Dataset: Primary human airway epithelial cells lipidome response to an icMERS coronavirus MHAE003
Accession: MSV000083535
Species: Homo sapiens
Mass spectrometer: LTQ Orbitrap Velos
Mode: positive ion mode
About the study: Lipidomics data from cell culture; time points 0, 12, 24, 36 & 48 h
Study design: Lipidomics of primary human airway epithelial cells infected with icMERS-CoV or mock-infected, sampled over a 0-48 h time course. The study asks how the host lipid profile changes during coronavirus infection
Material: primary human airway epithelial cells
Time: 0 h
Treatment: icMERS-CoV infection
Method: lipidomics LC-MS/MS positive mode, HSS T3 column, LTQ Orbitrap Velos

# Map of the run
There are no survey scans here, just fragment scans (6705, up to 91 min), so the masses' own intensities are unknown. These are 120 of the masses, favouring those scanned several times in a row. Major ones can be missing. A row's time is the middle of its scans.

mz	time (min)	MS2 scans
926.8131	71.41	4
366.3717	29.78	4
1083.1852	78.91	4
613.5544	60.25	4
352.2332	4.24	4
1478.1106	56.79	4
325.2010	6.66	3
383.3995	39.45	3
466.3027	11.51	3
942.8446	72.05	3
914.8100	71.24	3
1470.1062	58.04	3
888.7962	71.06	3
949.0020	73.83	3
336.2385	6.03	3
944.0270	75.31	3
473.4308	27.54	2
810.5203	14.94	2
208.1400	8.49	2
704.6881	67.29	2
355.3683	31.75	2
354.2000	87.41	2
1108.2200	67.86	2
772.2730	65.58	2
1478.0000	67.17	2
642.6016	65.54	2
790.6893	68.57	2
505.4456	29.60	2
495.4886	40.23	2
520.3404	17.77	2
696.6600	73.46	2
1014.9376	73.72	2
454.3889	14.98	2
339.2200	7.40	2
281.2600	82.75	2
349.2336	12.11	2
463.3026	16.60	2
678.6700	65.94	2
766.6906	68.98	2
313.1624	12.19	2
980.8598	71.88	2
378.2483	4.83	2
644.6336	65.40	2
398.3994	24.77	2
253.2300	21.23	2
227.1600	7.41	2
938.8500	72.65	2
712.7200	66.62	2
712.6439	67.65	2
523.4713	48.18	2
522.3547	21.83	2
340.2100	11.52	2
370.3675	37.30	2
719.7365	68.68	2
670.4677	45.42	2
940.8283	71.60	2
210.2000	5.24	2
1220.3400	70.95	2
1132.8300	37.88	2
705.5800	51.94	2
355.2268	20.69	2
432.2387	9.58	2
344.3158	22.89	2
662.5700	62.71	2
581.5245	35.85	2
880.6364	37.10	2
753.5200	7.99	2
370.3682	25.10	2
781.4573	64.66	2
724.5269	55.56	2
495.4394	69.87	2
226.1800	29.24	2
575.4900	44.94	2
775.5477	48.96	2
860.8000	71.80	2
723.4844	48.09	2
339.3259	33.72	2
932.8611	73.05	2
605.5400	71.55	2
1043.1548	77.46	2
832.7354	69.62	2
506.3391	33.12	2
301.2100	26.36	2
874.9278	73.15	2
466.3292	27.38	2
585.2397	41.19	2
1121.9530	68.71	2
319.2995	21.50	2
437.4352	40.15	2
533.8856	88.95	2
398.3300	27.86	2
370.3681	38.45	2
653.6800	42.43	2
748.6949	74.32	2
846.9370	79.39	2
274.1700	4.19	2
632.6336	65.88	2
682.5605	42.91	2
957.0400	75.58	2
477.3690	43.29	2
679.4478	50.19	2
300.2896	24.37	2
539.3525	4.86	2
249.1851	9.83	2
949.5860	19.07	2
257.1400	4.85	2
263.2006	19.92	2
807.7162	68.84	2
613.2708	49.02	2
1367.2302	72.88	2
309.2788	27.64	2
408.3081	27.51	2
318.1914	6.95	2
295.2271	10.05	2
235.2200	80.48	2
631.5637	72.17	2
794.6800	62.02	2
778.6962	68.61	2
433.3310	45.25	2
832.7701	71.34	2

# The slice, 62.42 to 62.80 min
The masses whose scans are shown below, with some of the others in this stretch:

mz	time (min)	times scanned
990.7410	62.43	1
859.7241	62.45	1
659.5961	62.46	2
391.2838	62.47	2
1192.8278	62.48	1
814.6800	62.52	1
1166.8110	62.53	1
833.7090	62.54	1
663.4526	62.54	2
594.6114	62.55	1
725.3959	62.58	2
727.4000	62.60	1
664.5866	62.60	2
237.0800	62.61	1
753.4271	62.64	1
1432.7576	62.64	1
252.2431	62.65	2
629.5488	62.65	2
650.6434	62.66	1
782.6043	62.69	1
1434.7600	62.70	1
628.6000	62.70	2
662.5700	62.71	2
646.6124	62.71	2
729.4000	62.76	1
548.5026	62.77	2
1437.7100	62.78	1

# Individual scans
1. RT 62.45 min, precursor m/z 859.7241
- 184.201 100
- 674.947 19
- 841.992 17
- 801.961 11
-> Ion formula probably C49H100N2O7P+. This scan alone may not settle the call. Much of the strong signal is not assigned to this ion.

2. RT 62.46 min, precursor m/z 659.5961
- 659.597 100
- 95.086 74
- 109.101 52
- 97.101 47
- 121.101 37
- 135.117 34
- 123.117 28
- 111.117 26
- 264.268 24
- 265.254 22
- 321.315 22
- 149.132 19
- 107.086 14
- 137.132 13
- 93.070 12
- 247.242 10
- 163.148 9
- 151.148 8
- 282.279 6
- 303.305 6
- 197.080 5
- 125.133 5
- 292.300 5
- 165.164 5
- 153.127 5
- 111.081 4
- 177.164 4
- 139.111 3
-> Ion formula probably C43H79O4+.

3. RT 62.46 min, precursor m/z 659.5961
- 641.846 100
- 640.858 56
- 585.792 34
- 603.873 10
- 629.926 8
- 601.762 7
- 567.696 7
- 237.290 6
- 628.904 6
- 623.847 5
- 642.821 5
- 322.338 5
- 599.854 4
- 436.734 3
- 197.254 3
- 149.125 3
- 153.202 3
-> Composition C43H79O4+; not identified further. This scan alone may not settle the call.

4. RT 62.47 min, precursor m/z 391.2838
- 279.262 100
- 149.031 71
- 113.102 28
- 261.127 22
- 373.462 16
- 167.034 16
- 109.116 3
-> Ion formula probably C24H39O4+. This scan alone may not settle the call. Much of the strong signal is not assigned to this ion.

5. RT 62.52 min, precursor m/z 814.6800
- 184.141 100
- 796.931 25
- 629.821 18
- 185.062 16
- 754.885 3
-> Ion formula probably C46H93N3O6P+. This scan alone may not settle the call. Much of the strong signal is not assigned to this ion.

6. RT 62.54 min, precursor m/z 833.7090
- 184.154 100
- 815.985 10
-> Ion formula probably C47H98N2O7P+. This scan alone may not settle the call. Much of the strong signal is not assigned to this ion.

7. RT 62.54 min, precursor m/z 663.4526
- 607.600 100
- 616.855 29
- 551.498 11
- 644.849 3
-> Ion formula probably C42H64O4P+. This scan alone may not settle the call. Much of the strong signal is not assigned to this ion.

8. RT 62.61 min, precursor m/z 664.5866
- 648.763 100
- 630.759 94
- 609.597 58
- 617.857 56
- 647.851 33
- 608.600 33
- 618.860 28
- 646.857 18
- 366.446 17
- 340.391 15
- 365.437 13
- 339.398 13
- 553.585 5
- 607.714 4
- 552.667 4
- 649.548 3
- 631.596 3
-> Ion formula probably C41H78NO5+. This scan alone may not settle the call. Much of the strong signal is not assigned to this ion.

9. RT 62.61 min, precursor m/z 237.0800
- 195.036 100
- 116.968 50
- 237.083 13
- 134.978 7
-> Likely inorganic or metal-containing ion. Confidence 0.93.

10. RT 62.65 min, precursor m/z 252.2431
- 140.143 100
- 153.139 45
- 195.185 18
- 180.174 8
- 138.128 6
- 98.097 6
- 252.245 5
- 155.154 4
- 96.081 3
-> Ion C15H30N3+, likely [M+H]+ of C15H29N3; structure open. Confidence 0.98.

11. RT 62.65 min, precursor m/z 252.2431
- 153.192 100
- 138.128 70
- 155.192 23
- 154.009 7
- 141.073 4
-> Ion formula probably C15H30N3+. This scan alone may not settle the call. Much of the strong signal is not assigned to this ion.

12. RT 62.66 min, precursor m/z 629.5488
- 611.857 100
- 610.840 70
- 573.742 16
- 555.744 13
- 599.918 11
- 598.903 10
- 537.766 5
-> Likely inorganic or metal-containing ion. This scan alone may not settle the call. Confidence 0.78.

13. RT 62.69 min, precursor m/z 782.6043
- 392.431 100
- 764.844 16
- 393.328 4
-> Ion formula probably C45H85NO7P+. Much of the strong signal is not assigned to this ion.

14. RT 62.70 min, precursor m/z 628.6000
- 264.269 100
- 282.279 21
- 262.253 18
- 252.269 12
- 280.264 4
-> Level 3: Cer 18:1;O2/24:2 | C42H79NO3 | [M+H-H2O]+.

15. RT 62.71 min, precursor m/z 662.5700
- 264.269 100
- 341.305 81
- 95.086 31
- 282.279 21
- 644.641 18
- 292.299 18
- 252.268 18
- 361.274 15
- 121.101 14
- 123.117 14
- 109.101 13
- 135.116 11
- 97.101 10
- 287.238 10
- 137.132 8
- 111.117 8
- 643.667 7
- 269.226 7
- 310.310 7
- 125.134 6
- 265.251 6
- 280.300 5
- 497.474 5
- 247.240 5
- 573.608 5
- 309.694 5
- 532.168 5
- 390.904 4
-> Composition C41H76NO5+; not identified further. Confidence 0.97. Class: Glycerolipids.

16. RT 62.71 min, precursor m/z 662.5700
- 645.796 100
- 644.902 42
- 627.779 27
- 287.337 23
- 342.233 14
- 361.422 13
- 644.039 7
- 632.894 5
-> Composition C41H76NO5+; not identified further. This scan alone may not settle the call. Much of the strong signal is not assigned to this ion.

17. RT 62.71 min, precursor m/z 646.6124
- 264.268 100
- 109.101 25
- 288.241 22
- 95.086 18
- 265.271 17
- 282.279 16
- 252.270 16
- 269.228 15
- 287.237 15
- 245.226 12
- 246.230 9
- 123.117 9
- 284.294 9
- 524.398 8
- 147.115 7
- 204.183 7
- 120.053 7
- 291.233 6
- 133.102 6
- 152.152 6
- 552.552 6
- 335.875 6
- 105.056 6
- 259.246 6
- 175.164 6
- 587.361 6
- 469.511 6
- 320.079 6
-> Cer 18:1;O2/24:2, C42H79NO3, [M+H]+; ceramide by its class-specific fragments.

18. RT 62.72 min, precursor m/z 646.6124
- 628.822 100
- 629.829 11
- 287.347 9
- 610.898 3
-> Composition C42H80NO3+; not identified further. This scan alone may not settle the call. Much of the strong signal is not assigned to this ion.

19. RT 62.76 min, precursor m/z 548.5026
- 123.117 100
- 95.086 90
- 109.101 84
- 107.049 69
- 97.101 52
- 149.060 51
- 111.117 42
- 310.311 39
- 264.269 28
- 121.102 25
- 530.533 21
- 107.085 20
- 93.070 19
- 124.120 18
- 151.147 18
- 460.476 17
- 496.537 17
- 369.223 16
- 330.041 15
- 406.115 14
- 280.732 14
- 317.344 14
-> Ion formula probably C35H66NO3+. Confidence 0.77.

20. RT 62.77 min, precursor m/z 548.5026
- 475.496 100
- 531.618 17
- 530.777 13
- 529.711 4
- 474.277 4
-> Ion formula probably C35H66NO3+. This scan alone may not settle the call.

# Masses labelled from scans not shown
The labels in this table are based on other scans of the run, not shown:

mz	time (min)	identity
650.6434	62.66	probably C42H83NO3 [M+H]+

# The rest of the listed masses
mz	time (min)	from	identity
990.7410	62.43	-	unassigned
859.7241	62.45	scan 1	tentatively C49H100N2O7P+ (the spectrum may be mixed)
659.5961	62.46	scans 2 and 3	tentatively C43H79O4+
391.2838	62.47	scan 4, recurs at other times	tentatively C24H39O4+ (the spectrum may be mixed) (perhaps background, or a peak's tail)
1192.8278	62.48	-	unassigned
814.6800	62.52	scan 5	tentatively C46H93N3O6P+ (the spectrum may be mixed)
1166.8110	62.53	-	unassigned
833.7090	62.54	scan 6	tentatively C47H98N2O7P+ (the spectrum may be mixed)
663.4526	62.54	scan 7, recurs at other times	tentatively C42H64O4P+ (the spectrum may be mixed) (perhaps background, or a peak's tail)
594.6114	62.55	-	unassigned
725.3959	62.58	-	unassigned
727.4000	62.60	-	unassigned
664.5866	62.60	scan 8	tentatively C41H78NO5+ (the spectrum may be mixed)
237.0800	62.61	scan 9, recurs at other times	probably an inorganic or metal-containing ion (perhaps background, or a peak's tail)
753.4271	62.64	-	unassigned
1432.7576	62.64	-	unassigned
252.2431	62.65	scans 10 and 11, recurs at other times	probably C15H29N3 [M+H]+ (perhaps background, or a peak's tail)
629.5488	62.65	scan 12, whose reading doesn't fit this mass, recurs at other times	unassigned (perhaps background, or a peak's tail)
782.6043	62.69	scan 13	tentatively C45H85NO7P+ (the spectrum may be mixed)
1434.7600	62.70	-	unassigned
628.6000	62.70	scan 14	Cer 18:1;O2/24:2, C42H79NO3 [M+H-H2O]+
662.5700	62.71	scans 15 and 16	C41H76NO5+
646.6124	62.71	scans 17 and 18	Cer 18:1;O2/24:2, C42H79NO3 [M+H]+
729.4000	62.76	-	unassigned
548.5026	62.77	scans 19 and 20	tentatively C35H66NO3+
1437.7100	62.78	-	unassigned